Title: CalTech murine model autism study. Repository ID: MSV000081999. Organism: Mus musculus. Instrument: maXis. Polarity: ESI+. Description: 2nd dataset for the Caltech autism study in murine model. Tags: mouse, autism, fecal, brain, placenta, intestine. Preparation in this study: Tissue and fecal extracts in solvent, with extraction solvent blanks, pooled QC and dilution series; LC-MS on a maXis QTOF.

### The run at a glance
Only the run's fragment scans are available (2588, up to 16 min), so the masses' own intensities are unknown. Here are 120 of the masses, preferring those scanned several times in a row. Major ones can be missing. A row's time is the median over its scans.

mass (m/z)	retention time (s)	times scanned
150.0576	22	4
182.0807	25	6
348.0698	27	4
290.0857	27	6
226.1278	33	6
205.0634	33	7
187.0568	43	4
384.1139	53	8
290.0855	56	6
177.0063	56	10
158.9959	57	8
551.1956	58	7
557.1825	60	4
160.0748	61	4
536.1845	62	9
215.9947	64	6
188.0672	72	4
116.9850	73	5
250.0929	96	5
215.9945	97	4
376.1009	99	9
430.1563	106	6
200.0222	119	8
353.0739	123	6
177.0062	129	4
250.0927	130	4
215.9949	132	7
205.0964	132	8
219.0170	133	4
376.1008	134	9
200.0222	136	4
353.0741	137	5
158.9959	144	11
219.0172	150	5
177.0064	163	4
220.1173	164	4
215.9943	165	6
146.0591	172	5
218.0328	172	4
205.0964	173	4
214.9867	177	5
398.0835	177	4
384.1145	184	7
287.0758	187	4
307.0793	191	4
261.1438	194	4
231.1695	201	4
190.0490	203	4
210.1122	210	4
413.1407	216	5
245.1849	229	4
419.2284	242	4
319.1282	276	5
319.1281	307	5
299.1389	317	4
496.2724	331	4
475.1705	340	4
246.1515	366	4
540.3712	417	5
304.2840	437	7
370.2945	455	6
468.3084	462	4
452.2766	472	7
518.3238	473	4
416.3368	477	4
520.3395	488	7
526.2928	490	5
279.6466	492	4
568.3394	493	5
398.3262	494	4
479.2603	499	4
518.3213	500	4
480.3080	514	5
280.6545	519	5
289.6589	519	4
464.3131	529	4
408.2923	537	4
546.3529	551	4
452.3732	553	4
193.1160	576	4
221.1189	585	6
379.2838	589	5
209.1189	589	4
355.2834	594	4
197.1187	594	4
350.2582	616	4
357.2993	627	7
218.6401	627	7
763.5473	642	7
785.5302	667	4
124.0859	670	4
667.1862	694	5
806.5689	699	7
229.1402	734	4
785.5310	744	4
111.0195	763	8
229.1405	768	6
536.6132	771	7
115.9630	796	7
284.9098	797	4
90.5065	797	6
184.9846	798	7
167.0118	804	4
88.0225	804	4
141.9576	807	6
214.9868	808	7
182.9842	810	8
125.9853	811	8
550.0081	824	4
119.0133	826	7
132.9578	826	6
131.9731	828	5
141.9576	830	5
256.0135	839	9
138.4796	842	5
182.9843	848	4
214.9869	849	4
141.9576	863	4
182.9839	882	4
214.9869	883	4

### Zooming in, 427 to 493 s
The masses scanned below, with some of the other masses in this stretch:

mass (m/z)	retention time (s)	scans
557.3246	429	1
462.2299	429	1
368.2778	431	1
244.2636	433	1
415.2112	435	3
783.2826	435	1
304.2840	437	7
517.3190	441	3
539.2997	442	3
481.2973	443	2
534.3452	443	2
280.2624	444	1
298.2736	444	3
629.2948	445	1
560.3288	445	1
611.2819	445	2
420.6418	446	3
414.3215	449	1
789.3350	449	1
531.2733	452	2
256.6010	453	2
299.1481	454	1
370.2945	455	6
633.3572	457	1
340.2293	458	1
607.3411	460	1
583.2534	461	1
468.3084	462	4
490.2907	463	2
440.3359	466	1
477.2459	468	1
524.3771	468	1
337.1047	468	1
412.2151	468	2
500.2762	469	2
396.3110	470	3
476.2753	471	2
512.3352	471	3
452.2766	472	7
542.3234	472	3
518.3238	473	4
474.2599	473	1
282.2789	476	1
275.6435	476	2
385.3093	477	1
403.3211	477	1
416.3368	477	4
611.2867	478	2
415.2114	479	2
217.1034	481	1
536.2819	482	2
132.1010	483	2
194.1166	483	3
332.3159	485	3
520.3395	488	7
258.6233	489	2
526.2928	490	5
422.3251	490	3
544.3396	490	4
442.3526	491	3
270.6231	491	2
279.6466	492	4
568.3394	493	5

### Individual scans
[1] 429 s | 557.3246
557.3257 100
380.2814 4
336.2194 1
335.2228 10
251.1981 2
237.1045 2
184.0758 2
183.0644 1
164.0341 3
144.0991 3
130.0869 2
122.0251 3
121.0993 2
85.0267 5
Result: No annotation.

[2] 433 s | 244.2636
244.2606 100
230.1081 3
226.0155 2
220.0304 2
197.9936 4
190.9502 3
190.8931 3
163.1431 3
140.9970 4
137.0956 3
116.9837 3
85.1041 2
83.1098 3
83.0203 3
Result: Ion formula probably C15H34NO+. A better scan would help confirm this.

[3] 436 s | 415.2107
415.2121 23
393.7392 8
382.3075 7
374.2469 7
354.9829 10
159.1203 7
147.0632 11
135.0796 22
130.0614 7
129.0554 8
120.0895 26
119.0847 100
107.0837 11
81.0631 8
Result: Composition C24H31O6+; not identified further.
Peak assignments: 119.0847 C9H11+; 135.0796 C9H11O+; 415.2121 C24H31O6+ precursor

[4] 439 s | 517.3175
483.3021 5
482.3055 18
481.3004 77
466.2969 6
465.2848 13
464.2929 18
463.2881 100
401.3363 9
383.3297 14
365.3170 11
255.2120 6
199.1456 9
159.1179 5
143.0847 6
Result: Composition C27H49O7S+; not identified further. This ion alone may not settle the call.

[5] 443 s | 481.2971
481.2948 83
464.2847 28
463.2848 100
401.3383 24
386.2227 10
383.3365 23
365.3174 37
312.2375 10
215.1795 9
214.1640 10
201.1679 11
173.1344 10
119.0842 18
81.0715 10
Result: Mass differences fit H2O to 463.2848, SO3 to 401.3383. Small ions: 119.0842 C9H11+.

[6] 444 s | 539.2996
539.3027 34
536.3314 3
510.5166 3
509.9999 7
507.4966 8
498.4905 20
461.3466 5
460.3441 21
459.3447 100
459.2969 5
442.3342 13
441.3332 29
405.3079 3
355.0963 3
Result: Composition C27H48NaO7S+; not identified further. A better scan would help confirm this.

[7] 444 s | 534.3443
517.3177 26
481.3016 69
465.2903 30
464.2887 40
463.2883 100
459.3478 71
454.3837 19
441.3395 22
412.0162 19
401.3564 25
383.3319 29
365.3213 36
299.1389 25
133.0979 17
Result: Ion formula probably C27H52NO7S+.

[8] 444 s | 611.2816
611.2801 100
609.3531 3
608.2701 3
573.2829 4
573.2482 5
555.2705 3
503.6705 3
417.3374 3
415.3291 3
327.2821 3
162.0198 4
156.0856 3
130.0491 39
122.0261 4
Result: Small ions: 130.0491 C5H8NO3+.

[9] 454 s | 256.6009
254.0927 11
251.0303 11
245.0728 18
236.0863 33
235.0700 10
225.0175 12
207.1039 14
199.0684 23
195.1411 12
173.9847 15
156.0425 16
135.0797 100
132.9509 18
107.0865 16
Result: Not annotated.

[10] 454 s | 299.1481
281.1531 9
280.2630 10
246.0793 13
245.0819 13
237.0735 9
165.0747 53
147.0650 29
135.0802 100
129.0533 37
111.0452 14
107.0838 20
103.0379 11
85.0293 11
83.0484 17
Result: Ion formula probably C15H23O6+.
Peak assignments: 83.0484 C5H7O+; 103.0379 C4H7O3+ (C11H16O3 lost); 129.0533 C6H9O3+ (C9H14O3 lost); 135.0802 C9H11O+ (C6H12O5 lost); 147.0650 C6H11O4+ (C9H12O2 lost); 165.0747 C6H13O5+ (C9H10O lost); 237.0735 C12H13O5+

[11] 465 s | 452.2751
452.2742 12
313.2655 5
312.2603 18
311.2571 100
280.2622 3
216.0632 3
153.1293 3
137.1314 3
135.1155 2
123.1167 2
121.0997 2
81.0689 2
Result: LPE 16:1, C21H42NO7P, [M+H]+; lysophosphatidylethanolamine by its class-specific fragments.
Peak assignments: 311.2571 C19H35O3+ (C2H8NO4P lost); 452.2742 C21H43NO7P+ precursor

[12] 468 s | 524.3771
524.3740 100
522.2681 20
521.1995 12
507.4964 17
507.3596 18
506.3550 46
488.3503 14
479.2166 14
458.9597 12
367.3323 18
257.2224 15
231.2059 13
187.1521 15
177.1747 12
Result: No annotation.

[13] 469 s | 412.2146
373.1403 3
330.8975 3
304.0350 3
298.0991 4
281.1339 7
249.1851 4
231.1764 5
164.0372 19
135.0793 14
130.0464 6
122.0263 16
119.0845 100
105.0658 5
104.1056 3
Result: Ion formula probably C21H34NO5S+.
Peak assignments: 119.0845 C9H11+; 122.0263 C3H8NO2S+; 135.0793 C9H11O+; 164.0372 C5H10NO3S+; 231.1764 C13H27OS+ (C8H7NO4 lost); 281.1339 C19H21S+

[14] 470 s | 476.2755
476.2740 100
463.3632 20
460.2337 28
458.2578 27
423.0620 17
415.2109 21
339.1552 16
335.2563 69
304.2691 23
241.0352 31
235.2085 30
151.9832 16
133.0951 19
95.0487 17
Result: Ion formula probably C23H43NO7P+.

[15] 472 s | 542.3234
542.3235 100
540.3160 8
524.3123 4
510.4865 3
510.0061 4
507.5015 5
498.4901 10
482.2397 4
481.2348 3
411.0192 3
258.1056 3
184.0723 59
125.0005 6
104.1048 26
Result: Likely the lipid LPC 20:5 (C28H48NO7P, [M+H]+).
Peak assignments: 184.0723 C5H15NO4P+; 524.3123 C28H47NO6P+ (H2O lost); 542.3235 C28H49NO7P+ precursor

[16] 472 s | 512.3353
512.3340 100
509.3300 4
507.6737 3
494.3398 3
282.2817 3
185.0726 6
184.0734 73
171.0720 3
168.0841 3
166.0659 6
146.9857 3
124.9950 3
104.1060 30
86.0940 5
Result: Composition C24H51NO8P+; not identified further. A better scan would help confirm this.

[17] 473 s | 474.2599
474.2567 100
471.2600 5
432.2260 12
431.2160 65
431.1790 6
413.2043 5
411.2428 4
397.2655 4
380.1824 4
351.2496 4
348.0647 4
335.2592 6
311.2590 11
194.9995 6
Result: Elutes with scan 11, and the two masses fit one molecule, C21H42NO7P, as [M+H]+ there and [M+Na]+ here. A weak lead: LPE 16:1, C21H42NO7P, [M+Na]+. This ion alone may not settle the call.
Peak assignments: 351.2496 C19H36NaO4+ (C2H6NO3P lost); 380.1824 C16H31NO7P+ (C5H11Na lost); 413.2043 C19H35NaO6P+ (C2H7NO lost); 431.2160 C19H37NaO7P+ (C2H5N lost); 474.2567 C21H42NNaO7P+ precursor

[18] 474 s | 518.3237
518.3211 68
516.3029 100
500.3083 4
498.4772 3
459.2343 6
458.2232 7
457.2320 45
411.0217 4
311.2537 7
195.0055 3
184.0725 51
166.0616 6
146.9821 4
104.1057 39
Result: C26H49NO7P+; most likely C26H48NO7P as [M+H]+. No structure assigned.

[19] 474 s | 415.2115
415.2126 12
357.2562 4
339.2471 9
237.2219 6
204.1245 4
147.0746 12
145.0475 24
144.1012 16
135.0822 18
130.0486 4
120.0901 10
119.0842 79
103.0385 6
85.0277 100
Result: Ion formula probably C24H31O6+. A better scan would help confirm this.
Peak assignments: 85.0277 C4H5O2+; 103.0385 C4H7O3+; 119.0842 C9H11+; 415.2126 C24H31O6+ precursor
Structure candidates for C24H30O6 [M+H]+, most likely first: Austinoneol, C=C1C2(C)CC3=C(C)C4(C=CC(=O)OC4(C)C)CCC3(C)C1(C(=O)OC)C(=O)C2O: 10%; none of these: 90%

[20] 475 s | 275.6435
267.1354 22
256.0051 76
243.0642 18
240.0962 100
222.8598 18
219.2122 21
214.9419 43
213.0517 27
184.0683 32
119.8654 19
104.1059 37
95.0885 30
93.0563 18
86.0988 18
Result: Unknown.

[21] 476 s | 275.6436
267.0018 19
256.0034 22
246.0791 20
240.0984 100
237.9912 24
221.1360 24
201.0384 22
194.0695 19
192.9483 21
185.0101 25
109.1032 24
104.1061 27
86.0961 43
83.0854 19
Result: Not annotated.

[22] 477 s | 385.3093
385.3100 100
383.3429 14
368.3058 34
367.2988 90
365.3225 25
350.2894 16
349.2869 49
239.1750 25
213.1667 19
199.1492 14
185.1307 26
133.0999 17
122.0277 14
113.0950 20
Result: Composition C26H41O2+; not identified further.
Peak assignments: 113.0950 C7H13O+; 133.0999 C10H13+; 185.1307 C14H17+; 349.2869 C26H37+ (2 H2O lost); 367.2988 C26H39O+ (H2O lost); 368.3058 C26H40O+•; 385.3100 C26H41O2+ precursor
Structure candidates, most likely first: CC(=O)CCCC(C)C1CCC2C3=CC=C4CC(O)CCC4(C)C3CCC21C as [M+H]+: 5%; CC(CCC=O)C1CC=C2C3=C(CCC21C)C1(C)CCC(O)C(C)(C)C1CC3 as [M+H]+: 4%; CC(CCCC(C)(C)O)C1CCC2C(C=CC3=CC(O)CC(O)C3)=CCCC21C as [M+H-H2O]+: 4%; none of these: 87%

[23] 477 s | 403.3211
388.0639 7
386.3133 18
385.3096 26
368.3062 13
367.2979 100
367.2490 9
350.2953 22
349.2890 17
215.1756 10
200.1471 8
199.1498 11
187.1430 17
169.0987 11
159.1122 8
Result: Mass differences fit H2O to 385.3096, 2 H2O to 367.2979, 3 H2O to 349.2890. Small ions: 159.1122 C7H15N2O2+. Formula candidates: C26H43O3+ 0.21.

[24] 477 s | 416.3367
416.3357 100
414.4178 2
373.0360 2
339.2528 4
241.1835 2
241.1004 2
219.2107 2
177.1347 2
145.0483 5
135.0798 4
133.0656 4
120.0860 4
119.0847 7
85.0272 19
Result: Ion formula probably C23H46NO5+. Likely class: Fatty Acyls.
Peak assignments: 85.0272 C4H5O2+; 119.0847 C9H11+; 135.0798 C9H11O+; 145.0483 C6H9O4+; 416.3357 C23H46NO5+ precursor

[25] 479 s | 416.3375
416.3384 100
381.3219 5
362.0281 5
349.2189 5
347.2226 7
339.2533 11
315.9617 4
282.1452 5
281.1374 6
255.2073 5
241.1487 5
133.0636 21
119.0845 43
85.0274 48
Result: Small ions: 119.0845 C9H11+, 85.0274 C4H5O2+. Formula candidates: C23H46NO5+ 0.20.

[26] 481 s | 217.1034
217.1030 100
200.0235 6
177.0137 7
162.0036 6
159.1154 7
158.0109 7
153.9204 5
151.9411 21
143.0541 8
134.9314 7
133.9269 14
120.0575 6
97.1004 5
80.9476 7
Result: Small ions: 159.1154 C12H15+.

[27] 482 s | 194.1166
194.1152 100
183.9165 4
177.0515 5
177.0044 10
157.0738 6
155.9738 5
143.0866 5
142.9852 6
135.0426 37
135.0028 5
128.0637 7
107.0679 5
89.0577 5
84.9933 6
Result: Composition C11H16NO2+; not identified further. A better scan would help confirm this.

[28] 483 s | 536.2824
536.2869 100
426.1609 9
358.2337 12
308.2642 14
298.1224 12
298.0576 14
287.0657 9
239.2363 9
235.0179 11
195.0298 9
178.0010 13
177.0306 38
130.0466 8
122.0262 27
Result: No confident match or formula.

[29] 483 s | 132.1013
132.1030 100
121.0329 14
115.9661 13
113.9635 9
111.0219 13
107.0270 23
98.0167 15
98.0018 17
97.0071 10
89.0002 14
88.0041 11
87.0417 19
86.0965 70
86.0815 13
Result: Mass differences fit CH2O2 to 86.0965. Small ions: 86.0965 C5H12N+. Commonly read as 86.0965 (leucine or isoleucine immonium), though other structures fit.

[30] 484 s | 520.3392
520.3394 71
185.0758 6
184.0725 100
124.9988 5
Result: Likely the lipid LPC 18:2 (C26H50NO7P, [M+H]+).
Peak assignments: 124.9988 C2H6O4P+; 184.0725 C5H15NO4P+; 520.3394 C26H51NO7P+ precursor

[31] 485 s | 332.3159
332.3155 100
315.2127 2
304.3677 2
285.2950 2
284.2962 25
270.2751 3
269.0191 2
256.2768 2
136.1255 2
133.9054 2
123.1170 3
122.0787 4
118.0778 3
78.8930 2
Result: Ion formula probably C19H42NO3+. A better scan would help confirm this.

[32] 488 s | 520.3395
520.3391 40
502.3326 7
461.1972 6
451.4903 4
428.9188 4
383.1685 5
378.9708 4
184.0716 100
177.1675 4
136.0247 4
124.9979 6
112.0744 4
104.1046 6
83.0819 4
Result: A weak lead: LPC 18:2, C26H50NO7P, [M+H]+.
Peak assignments: 112.0744 C6H10NO+; 184.0716 C5H15NO4P+; 520.3391 C26H51NO7P+ precursor

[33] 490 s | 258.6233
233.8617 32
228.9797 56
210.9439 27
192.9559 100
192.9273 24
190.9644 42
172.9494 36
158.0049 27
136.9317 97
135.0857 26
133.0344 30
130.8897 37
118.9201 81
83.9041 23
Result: Reads as inorganic or metal-containing ion.

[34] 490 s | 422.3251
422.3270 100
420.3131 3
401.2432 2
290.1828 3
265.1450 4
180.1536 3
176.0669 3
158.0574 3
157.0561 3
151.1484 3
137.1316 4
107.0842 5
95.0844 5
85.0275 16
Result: Small ions: 137.1316 C10H17+, 95.0844 C7H11+, 85.0275 C4H5O2+.

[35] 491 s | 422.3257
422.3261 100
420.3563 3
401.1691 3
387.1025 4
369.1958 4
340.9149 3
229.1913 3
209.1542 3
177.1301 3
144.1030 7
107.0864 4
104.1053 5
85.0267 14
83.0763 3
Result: Composition C25H44NO4+; not identified further. A better scan would help confirm this.

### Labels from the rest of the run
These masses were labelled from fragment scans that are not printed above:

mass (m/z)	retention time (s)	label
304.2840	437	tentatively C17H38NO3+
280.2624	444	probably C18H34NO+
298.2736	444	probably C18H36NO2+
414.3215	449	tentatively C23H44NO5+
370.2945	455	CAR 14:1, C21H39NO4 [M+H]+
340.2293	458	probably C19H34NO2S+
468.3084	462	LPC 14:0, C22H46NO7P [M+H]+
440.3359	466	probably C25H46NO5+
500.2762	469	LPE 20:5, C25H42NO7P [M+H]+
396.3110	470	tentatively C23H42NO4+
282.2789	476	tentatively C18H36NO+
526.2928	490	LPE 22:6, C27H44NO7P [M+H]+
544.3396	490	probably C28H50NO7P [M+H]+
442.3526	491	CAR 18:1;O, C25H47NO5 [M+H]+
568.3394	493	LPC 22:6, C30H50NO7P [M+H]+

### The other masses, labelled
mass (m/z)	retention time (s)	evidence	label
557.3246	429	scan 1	unknown
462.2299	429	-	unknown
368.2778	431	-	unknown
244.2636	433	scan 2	tentatively C15H34NO+
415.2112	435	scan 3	C24H31O6+
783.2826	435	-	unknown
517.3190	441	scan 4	probably C27H49O7S+
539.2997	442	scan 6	probably C27H48NaO7S+
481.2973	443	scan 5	unknown
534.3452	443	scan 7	tentatively C27H52NO7S+
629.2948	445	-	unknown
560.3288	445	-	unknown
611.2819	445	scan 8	unknown
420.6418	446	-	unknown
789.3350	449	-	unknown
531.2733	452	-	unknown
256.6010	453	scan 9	unknown
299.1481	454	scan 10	tentatively C15H23O6+
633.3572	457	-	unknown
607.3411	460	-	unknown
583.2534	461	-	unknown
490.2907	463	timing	probably [M+Na]+ of the molecule that gives 468.3084 (LPC 14:0)
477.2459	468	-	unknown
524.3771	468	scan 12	unknown
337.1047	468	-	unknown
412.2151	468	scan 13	tentatively C21H34NO5S+
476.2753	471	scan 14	tentatively C23H43NO7P+
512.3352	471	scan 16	probably C24H51NO8P+
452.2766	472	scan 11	LPE 16:1, C21H42NO7P [M+H]+
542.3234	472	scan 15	likely LPC 20:5, C28H48NO7P [M+H]+
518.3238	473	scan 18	probably C26H48NO7P [M+H]+
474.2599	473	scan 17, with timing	probably [M+Na]+ of the molecule that gives 452.2766 (LPE 16:1)
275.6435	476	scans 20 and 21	unknown
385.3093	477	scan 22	C26H41O2+
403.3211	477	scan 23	unknown
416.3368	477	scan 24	tentatively C23H46NO5+
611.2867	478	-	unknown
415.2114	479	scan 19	tentatively C24H31O6+
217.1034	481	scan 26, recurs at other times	unknown (perhaps background, or a peak's tail)
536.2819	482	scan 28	unknown
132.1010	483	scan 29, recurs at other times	unknown (perhaps background, or a peak's tail)
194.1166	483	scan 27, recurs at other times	probably C11H16NO2+ (perhaps background, or a peak's tail)
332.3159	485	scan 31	tentatively C19H42NO3+
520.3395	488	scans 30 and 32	likely LPC 18:2, C26H50NO7P [M+H]+
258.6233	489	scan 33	probably an inorganic or metal-containing ion
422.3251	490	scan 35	probably C25H44NO4+
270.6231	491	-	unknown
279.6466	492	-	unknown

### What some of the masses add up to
- At 462 s, 2 masses probably come from one molecule, LPC 14:0 (C22H46NO7P): 468.3084 [M+H]+ and 490.2907 [M+Na]+.
- At 472 s, 2 masses probably come from one molecule, LPE 16:1 (C21H42NO7P): 452.2766 [M+H]+ and 474.2599 [M+Na]+.